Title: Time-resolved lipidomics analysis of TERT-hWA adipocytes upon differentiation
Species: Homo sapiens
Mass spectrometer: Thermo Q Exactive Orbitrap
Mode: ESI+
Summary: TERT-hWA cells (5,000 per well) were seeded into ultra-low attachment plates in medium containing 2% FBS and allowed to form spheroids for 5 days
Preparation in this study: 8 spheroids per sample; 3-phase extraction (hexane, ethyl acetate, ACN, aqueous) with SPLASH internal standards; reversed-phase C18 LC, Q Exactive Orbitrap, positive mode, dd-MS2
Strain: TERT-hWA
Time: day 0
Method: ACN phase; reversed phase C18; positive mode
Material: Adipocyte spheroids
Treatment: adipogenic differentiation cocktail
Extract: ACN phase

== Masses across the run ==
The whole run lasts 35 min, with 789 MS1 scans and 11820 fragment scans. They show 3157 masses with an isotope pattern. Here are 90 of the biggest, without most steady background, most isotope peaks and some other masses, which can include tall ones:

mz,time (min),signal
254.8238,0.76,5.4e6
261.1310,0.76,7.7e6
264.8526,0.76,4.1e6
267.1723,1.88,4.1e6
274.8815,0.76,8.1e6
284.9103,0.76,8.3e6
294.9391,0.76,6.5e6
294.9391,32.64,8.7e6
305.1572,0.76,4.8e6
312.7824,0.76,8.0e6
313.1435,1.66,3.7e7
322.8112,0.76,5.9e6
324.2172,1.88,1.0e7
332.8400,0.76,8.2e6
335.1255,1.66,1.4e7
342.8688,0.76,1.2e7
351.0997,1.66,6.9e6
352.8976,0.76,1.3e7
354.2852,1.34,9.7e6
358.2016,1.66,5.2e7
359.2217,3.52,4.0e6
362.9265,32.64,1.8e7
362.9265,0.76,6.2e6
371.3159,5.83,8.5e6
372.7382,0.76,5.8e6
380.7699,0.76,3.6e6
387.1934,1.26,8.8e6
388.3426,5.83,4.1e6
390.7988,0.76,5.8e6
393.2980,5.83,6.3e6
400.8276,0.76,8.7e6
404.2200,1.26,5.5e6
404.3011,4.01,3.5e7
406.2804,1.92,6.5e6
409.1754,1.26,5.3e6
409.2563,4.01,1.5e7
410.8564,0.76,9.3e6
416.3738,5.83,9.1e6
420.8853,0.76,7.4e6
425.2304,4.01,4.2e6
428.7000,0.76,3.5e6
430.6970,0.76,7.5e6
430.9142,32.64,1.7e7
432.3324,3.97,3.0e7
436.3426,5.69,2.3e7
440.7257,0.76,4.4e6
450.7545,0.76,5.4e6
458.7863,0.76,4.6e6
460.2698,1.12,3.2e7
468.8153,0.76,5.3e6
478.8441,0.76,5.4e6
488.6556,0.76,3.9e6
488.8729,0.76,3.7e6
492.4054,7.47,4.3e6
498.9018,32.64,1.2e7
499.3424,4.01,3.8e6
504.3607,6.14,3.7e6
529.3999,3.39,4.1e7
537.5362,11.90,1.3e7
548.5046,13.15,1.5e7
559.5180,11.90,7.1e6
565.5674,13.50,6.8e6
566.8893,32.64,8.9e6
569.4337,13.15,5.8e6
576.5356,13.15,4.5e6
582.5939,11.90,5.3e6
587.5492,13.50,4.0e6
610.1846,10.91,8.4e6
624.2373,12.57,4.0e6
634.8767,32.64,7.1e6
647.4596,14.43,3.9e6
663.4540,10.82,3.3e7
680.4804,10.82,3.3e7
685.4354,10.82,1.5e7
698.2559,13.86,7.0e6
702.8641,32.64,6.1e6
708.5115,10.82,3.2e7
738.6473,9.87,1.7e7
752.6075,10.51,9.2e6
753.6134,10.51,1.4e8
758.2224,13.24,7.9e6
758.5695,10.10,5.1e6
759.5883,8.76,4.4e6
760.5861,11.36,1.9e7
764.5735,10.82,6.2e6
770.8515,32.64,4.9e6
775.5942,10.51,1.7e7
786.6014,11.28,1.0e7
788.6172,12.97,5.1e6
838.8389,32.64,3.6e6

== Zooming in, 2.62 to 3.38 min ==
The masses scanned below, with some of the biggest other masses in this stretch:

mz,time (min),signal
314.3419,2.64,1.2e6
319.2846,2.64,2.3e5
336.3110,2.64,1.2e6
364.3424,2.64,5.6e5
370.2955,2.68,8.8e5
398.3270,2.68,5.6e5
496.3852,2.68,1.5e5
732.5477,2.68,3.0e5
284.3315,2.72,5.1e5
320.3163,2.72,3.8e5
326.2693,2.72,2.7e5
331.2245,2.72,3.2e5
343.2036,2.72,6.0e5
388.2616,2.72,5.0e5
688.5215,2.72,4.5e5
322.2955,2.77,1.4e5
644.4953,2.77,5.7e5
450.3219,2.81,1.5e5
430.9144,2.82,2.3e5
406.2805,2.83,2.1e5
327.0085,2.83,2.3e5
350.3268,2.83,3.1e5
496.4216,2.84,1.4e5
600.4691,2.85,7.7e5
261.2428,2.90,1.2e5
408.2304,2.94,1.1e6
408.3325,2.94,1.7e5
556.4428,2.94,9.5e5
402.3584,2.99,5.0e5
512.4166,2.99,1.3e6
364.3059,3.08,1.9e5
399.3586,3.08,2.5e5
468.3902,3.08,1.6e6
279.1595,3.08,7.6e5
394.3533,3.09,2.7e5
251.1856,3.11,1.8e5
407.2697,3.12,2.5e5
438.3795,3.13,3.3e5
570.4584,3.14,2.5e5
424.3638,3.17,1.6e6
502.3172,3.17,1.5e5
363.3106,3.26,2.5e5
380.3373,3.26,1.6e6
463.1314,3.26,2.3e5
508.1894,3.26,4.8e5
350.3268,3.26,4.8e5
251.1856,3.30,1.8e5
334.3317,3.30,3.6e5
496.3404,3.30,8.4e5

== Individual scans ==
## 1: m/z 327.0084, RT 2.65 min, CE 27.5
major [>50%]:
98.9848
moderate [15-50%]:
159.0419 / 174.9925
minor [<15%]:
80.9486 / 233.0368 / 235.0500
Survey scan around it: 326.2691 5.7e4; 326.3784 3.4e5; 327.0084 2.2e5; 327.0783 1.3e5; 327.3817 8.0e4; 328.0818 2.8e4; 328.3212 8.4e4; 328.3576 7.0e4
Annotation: Best ion formula, uncertain: C9H19Cl3O4P+. The spectrum may be mixed.

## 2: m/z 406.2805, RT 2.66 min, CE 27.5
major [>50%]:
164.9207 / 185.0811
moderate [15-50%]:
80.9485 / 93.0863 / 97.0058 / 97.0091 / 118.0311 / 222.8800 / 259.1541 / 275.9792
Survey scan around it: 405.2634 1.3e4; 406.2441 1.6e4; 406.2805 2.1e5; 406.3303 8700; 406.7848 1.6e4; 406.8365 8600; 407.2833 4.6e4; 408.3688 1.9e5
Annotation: Best ion formula, uncertain: C20H40NO7+. Much of the strong signal is not assigned to this ion.

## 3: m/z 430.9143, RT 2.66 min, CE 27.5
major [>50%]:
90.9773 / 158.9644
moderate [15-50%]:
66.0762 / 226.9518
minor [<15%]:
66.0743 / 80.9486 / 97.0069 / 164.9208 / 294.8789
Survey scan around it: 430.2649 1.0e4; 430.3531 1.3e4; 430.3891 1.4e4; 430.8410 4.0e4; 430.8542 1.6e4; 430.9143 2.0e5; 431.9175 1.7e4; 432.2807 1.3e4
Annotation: Likely salt cluster ion. Confidence 0.84.

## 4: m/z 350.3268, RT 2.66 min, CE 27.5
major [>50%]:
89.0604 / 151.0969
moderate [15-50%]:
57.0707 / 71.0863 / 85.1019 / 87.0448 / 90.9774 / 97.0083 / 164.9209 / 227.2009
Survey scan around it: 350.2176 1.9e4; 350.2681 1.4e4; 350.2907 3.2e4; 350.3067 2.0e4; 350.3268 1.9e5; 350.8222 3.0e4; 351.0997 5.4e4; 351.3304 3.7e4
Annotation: C19H44NO4+; most likely C19H40O4 as [M+NH4]+. No structure assigned. Confidence 0.89.
Candidates for C19H40O4 [M+NH4]+, with the chance of each:
2-[2-(2-tridecoxyethoxy)ethoxy]ethanol, CCCCCCCCCCCCCOCCOCCOCCO: 0.49
2-[2-(2-tridecan-2-yloxyethoxy)ethoxy]ethanol, CCCCCCCCCCCC(C)OCCOCCOCCO: 0.05
not listed: 0.46
Peaks:
57.0707 = C4H9+
71.0863 = C5H11+
85.1019 = C6H13+
87.0448 = C4H7O2+
151.0969 = C6H15O4+ loss of C13H29N

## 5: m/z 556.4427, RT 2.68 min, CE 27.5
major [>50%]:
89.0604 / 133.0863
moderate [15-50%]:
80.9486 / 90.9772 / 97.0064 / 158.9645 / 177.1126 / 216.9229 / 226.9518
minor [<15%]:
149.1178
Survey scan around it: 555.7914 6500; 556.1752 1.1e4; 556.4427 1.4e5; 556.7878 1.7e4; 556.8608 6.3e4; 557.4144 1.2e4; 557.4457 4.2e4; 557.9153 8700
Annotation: [M+NH4]+ of C28H58O9; probably Octaethylene glycol monododecyl ether, CCCCCCCCCCCCOCCOCCOCCOCCOCCOCCOCCOCCO or a near isomer. Confidence 0.75.
Peaks:
89.0604 = C4H9O2+
133.0863 = C6H13O3+
149.1178 = C7H17O3+
177.1126 = C8H17O4+

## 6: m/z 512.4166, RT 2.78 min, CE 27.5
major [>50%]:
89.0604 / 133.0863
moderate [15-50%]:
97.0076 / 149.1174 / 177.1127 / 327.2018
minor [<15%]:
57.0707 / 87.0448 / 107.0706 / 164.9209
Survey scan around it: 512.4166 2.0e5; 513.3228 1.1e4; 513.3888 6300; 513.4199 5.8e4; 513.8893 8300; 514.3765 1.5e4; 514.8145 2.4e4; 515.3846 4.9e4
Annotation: C26H58NO8+; most likely C26H54O8 as [M+NH4]+. No structure assigned. Confidence 0.92. Class: Organooxygen compounds.
Candidates for C26H54O8 [M+NH4]+, with the chance of each:
Dodecylheptaglycol, CCCCCCCCCCCCOCCOCCOCCOCCOCCOCCOCCO: 0.32
CCCCCCCCCCC(C)OCCOCCOCCOCCOCCOCCOCCO (in silico): 0.04
not listed: 0.64
Peaks:
57.0707 = C4H9+
87.0448 = C4H7O2+
89.0604 = C4H9O2+
107.0706 = C4H11O3+
133.0863 = C6H13O3+
149.1174 = C7H17O3+
177.1127 = C8H17O4+
327.2018 = C14H31O8+ loss of C12H27N

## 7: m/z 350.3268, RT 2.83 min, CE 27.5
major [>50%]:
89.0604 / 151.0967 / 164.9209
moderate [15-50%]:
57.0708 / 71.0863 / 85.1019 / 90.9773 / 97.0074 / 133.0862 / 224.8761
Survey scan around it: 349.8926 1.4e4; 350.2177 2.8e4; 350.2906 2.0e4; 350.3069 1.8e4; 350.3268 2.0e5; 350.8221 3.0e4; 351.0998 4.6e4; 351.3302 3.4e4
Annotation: C19H44NO4+; most likely C19H40O4 as [M+NH4]+. No structure assigned. Confidence 0.93.
Candidates for C19H40O4 [M+NH4]+, with the chance of each:
2-[2-(2-tridecoxyethoxy)ethoxy]ethanol, CCCCCCCCCCCCCOCCOCCOCCO: 0.49
2-[2-(2-tridecan-2-yloxyethoxy)ethoxy]ethanol, CCCCCCCCCCCC(C)OCCOCCOCCO: 0.05
not listed: 0.46
Peaks:
57.0708 = C4H9+
71.0863 = C5H11+
85.1019 = C6H13+
151.0967 = C6H15O4+ loss of C13H29N

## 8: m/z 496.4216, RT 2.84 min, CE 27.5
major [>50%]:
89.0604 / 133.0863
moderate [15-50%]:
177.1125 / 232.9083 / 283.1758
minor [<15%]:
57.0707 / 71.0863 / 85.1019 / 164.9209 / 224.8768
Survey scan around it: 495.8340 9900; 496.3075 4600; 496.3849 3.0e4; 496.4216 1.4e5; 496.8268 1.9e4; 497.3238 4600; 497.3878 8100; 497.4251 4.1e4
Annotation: C26H58NO7+; most likely C26H54O7 as [M+NH4]+. No structure assigned. Confidence 0.90.
Peaks:
57.0707 = C4H9+
71.0863 = C5H11+
85.1019 = C6H13+
283.1758 = C12H27O7+

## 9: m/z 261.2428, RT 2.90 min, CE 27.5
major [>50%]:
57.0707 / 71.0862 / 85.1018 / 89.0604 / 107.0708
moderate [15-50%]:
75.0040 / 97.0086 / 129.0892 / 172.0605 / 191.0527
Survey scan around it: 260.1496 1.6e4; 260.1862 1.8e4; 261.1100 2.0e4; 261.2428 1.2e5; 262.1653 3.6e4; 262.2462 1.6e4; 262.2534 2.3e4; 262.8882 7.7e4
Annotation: [M+H]+ of C15H32O3; probably 2-(2-undecoxyethoxy)ethanol, CCCCCCCCCCCOCCOCCO or a near isomer. Confidence 0.71.
Peaks:
57.0707 = C4H9+
71.0862 = C5H11+ loss of C10H22O3
85.1018 = C6H13+ loss of C9H20O3
107.0708 = C4H11O3+ loss of C11H22

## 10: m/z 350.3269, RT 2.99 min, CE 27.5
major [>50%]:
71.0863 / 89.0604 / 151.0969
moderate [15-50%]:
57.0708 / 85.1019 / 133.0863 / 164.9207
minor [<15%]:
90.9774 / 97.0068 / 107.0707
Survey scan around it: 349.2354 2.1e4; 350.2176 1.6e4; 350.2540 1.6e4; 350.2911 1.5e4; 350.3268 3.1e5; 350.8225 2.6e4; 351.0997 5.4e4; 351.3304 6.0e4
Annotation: C19H44NO4+; most likely C19H40O4 as [M+NH4]+. No structure assigned. Confidence 0.92. Class: Organooxygen compounds.
Candidates for C19H40O4 [M+NH4]+, with the chance of each:
2-[2-(2-tridecoxyethoxy)ethoxy]ethanol, CCCCCCCCCCCCCOCCOCCOCCO: 0.49
2-[2-(2-tridecan-2-yloxyethoxy)ethoxy]ethanol, CCCCCCCCCCCC(C)OCCOCCOCCO: 0.05
not listed: 0.46
Peaks:
57.0708 = C4H9+
71.0863 = C5H11+
85.1019 = C6H13+
107.0707 = C4H11O3+
151.0969 = C6H15O4+ loss of C13H29N

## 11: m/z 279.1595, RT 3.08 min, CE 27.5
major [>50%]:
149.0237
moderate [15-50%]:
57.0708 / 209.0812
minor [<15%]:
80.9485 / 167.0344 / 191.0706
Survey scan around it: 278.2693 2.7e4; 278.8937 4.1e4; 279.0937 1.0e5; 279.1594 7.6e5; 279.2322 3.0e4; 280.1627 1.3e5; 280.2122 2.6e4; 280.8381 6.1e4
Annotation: C16H23O4+; most likely C16H22O4 as [M+H]+. No structure assigned. Confidence 0.95.
Candidates for C16H22O4 [M+H]+, with the chance of each:
2-O-pentan-2-yl 1-O-propyl benzene-1,2-dicarboxylate, CCCOC(=O)c1ccccc1C(=O)OC(C)CCC: 0.06
Dibutyl phthalate, CCCCOC(=O)c1ccccc1C(=O)OCCCC: 0.04
Diisobutyl phthalate, CC(C)COC(=O)c1ccccc1C(=O)OCC(C)C: 0.03
not listed: 0.87
Peaks:
57.0708 = C4H9+
149.0237 = C8H5O3+ loss of C8H18O
167.0344 = C8H7O4+ loss of C8H16
191.0706 = C11H11O3+ loss of C5H12O
209.0812 = C11H13O4+ loss of C5H10

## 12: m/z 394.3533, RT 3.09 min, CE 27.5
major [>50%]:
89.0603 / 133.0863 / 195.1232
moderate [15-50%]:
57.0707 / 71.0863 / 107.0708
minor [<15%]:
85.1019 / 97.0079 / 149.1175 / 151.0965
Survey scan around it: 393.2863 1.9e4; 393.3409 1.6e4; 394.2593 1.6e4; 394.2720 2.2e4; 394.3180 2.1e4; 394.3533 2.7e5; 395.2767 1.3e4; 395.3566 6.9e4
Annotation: C21H48NO5+; most likely C21H44O5 as [M+NH4]+. No structure assigned. Confidence 0.95. Class: Organooxygen compounds.
Peaks:
57.0707 = C4H9+
71.0863 = C5H11+
85.1019 = C6H13+
107.0708 = C4H11O3+
149.1175 = C7H17O3+
151.0965 = C6H15O4+
195.1232 = C8H19O5+ loss of C13H29N

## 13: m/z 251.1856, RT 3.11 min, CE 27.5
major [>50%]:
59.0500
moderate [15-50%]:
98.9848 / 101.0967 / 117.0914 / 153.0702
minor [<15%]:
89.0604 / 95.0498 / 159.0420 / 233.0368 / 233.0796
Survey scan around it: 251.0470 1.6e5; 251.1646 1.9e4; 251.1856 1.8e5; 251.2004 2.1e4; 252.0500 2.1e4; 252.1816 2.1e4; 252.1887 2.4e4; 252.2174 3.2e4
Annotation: C12H27O5+; most likely C12H26O5 as [M+H]+. No structure assigned. Confidence 0.96.
Candidates for C12H26O5 [M+H]+, with the chance of each:
Tetrapropylene glycol, CC(O)COC(C)COC(C)COC(C)CO: 0.31
1-[2-[2-(2-hydroxypropoxy)propoxy]propoxy]propan-2-ol, CC(O)COCC(C)OCC(C)OCC(C)O: 0.06
3-[3-[3-(3-hydroxypropoxy)propoxy]propoxy]propan-1-ol, OCCCOCCCOCCCOCCCO: 0.05
CC(O)COC(C)COCC(C)OCC(C)O: 0.03
not listed: 0.55
Peaks:
59.0500 = C3H7O+ loss of C9H20O4
89.0604 = C4H9O2+ loss of C8H18O3
95.0498 = C6H7O+
101.0967 = C6H13O+ loss of C6H14O4
117.0914 = C6H13O2+ loss of C6H14O3

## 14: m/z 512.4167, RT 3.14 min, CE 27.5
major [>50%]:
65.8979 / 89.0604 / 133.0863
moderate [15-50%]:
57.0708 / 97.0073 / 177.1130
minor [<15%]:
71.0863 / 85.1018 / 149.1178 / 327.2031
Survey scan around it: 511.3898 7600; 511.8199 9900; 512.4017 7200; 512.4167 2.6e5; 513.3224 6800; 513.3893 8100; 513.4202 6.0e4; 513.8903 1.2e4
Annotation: C26H58NO8+; most likely C26H54O8 as [M+NH4]+. No structure assigned. Confidence 0.91.
Candidates for C26H54O8 [M+NH4]+, with the chance of each:
Dodecylheptaglycol, CCCCCCCCCCCCOCCOCCOCCOCCOCCOCCOCCO: 0.32
CCCCCCCCCCC(C)OCCOCCOCCOCCOCCOCCOCCO (in silico): 0.04
not listed: 0.64
Peaks:
57.0708 = C4H9+
71.0863 = C5H11+
85.1018 = C6H13+
89.0604 = C4H9O2+
133.0863 = C6H13O3+
149.1178 = C7H17O3+
177.1130 = C8H17O4+
327.2031 = C14H31O8+ loss of C12H27N

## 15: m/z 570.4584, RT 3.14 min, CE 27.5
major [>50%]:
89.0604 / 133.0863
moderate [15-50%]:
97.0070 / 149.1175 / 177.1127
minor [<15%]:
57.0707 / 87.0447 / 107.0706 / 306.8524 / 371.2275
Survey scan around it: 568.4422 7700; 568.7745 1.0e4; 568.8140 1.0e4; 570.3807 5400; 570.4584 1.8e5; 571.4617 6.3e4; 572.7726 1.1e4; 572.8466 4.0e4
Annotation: C29H64NO9+; most likely C29H60O9 as [M+NH4]+. No structure assigned. Confidence 0.92. Class: Organooxygen compounds.
Candidates for C29H60O9 [M+NH4]+, with the chance of each:
CCCCCCCCCCCCCOCCOCCOCCOCCOCCOCCOCCOCCO: 0.18
CCCCCCCCCCCC(C)OCCOCCOCCOCCOCCOCCOCCOCCO: 0.10
CCCCCCCCCCOCCOCCOCCOCCOCCOCCOCCOCCOC(C)C: 0.05
CC(C)CCCCCCCCCCOCCOCCOCCOCCOCCOCCOCCOCCO: 0.03
not listed: 0.64
Peaks:
57.0707 = C4H9+
87.0447 = C4H7O2+
89.0604 = C4H9O2+
107.0706 = C4H11O3+
133.0863 = C6H13O3+
149.1175 = C7H17O3+
177.1127 = C8H17O4+
371.2275 = C16H35O9+ loss of C13H29N

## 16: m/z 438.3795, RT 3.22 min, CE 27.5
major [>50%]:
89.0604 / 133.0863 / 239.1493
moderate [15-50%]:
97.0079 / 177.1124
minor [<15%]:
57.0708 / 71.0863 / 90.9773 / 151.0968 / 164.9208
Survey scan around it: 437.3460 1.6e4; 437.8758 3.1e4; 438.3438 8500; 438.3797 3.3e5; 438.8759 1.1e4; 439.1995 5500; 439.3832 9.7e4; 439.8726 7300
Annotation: C23H52NO6+; most likely C23H48O6 as [M+NH4]+. No structure assigned. Confidence 0.91.
Peaks:
57.0708 = C4H9+
71.0863 = C5H11+
151.0968 = C6H15O4+
239.1493 = C10H23O6+ loss of C13H29N

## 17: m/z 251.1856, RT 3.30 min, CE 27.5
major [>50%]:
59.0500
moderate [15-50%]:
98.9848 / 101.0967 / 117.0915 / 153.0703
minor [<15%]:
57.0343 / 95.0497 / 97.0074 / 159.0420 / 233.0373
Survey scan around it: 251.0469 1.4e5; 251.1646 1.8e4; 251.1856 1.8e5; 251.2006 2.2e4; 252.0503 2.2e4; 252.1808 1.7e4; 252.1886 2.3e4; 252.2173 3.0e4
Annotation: C12H27O5+; most likely C12H26O5 as [M+H]+. No structure assigned. Confidence 0.97. Class: Organooxygen compounds.
Candidates for C12H26O5 [M+H]+, with the chance of each:
Tetrapropylene glycol, CC(O)COC(C)COC(C)COC(C)CO: 0.31
1-[2-[2-(2-hydroxypropoxy)propoxy]propoxy]propan-2-ol, CC(O)COCC(C)OCC(C)OCC(C)O: 0.06
3-[3-[3-(3-hydroxypropoxy)propoxy]propoxy]propan-1-ol, OCCCOCCCOCCCOCCCO: 0.05
CC(O)COC(C)COCC(C)OCC(C)O: 0.03
not listed: 0.55
Peaks:
57.0343 = C3H5O+
59.0500 = C3H7O+ loss of C9H20O4
95.0497 = C6H7O+
101.0967 = C6H13O+ loss of C6H14O4
117.0915 = C6H13O2+ loss of C6H14O3

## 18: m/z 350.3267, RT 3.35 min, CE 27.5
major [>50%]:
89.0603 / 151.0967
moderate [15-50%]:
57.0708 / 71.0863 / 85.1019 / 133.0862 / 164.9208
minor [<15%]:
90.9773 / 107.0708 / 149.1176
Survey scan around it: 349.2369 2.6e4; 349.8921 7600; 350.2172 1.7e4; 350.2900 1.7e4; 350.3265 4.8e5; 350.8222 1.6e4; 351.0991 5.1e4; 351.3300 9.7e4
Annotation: C19H44NO4+; most likely C19H40O4 as [M+NH4]+. No structure assigned. Confidence 0.93. Class: Organooxygen compounds.
Candidates for C19H40O4 [M+NH4]+, with the chance of each:
2-[2-(2-tridecoxyethoxy)ethoxy]ethanol, CCCCCCCCCCCCCOCCOCCOCCO: 0.49
2-[2-(2-tridecan-2-yloxyethoxy)ethoxy]ethanol, CCCCCCCCCCCC(C)OCCOCCOCCO: 0.05
not listed: 0.46
Peaks:
57.0708 = C4H9+
71.0863 = C5H11+
85.1019 = C6H13+
107.0708 = C4H11O3+
149.1176 = C7H17O3+
151.0967 = C6H15O4+ loss of C13H29N

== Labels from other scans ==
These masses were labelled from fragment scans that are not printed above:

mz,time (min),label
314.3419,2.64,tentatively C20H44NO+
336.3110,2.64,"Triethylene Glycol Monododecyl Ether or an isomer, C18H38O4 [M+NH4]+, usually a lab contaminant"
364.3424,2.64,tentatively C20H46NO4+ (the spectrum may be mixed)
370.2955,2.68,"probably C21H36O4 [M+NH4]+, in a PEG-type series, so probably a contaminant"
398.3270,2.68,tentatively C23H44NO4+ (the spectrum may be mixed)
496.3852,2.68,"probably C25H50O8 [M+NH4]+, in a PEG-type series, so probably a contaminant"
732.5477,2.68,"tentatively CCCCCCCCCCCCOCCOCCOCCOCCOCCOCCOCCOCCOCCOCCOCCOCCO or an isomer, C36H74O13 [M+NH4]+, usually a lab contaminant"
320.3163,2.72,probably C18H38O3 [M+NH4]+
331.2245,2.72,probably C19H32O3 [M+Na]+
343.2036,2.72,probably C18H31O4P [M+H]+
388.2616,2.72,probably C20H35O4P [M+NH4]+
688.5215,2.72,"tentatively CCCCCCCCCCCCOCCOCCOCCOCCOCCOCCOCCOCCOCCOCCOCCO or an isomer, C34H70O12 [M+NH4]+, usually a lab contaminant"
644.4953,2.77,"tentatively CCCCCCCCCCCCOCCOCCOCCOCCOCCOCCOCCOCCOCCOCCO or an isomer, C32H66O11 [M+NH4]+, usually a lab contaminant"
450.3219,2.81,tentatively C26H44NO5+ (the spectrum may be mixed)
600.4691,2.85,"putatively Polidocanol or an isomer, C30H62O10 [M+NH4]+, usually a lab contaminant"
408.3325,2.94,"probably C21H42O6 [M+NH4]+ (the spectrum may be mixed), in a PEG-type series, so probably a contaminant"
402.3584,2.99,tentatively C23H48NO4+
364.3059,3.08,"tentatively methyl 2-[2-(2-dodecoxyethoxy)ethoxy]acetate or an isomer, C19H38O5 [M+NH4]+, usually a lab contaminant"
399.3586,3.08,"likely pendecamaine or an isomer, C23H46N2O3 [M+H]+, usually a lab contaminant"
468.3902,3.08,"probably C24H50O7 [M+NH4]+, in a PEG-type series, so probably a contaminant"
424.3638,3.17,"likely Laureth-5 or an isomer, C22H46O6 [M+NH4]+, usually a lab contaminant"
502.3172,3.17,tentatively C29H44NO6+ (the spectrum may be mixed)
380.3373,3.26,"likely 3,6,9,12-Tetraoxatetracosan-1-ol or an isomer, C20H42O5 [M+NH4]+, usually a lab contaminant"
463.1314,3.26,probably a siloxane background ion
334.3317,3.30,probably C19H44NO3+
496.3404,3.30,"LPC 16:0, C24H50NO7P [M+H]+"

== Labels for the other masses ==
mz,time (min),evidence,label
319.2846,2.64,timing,"probably [M+H]+ of the molecule that gives 336.3110 (Triethylene Glycol Monododecyl Ether or an isomer), usually a lab contaminant"
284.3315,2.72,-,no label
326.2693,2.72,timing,probably [M+NH4]+ of the molecule that gives 331.2245 (C19H32O3)
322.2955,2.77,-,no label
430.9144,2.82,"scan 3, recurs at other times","probably a salt cluster ion (perhaps background, or a peak's tail)"
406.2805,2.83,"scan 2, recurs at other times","tentatively C20H40NO7+ (the spectrum may be mixed) (perhaps background, or a peak's tail)"
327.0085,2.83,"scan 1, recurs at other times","tentatively C9H19Cl3O4P+ (the spectrum may be mixed) (perhaps background, or a peak's tail)"
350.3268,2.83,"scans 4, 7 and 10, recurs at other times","probably C19H40O4 [M+NH4]+ (perhaps background, or a peak's tail)"
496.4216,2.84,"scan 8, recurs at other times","probably C26H54O7 [M+NH4]+ (perhaps background, or a peak's tail)"
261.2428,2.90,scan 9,"likely 2-(2-undecoxyethoxy)ethanol or an isomer, C15H32O3 [M+H]+, usually a lab contaminant"
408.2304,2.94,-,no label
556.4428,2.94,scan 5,"likely Octaethylene glycol monododecyl ether or an isomer, C28H58O9 [M+NH4]+, usually a lab contaminant"
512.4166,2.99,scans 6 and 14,"probably C26H54O8 [M+NH4]+, in a PEG-type series, so probably a contaminant"
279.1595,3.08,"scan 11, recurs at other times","probably C16H22O4 [M+H]+ (perhaps background, or a peak's tail)"
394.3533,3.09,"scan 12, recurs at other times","probably C21H44O5 [M+NH4]+ (perhaps background, or a peak's tail)"
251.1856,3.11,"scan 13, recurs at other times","probably C12H26O5 [M+H]+ (perhaps background, or a peak's tail)"
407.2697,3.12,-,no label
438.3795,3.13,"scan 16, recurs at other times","probably C23H48O6 [M+NH4]+ (perhaps background, or a peak's tail)"
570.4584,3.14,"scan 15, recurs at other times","probably C29H60O9 [M+NH4]+ (perhaps background, or a peak's tail)"
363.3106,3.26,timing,"probably [M+H]+ of the molecule that gives 380.3373 (likely 3,6,9,12-Tetraoxatetracosan-1-ol or an isomer), usually a lab contaminant"
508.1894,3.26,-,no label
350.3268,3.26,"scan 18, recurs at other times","probably C19H40O4 [M+NH4]+ (perhaps background, or a peak's tail)"
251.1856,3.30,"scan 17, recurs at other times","probably C12H26O5 [M+H]+ (perhaps background, or a peak's tail)"

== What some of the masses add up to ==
- At 2.64 min, 2 masses probably come from one molecule, Triethylene Glycol Monododecyl Ether or an isomer (C18H38O4), usually a lab contaminant: 336.3110 [M+NH4]+ and 319.2846 [M+H]+.
- At 2.72 min, 2 masses probably come from one molecule, C19H32O3: 331.2245 [M+Na]+ and 326.2693 [M+NH4]+.
- At 3.26 min, 2 masses probably come from one molecule, likely 3,6,9,12-Tetraoxatetracosan-1-ol or an isomer (C20H42O5), usually a lab contaminant: 380.3373 [M+NH4]+ and 363.3106 [M+H]+.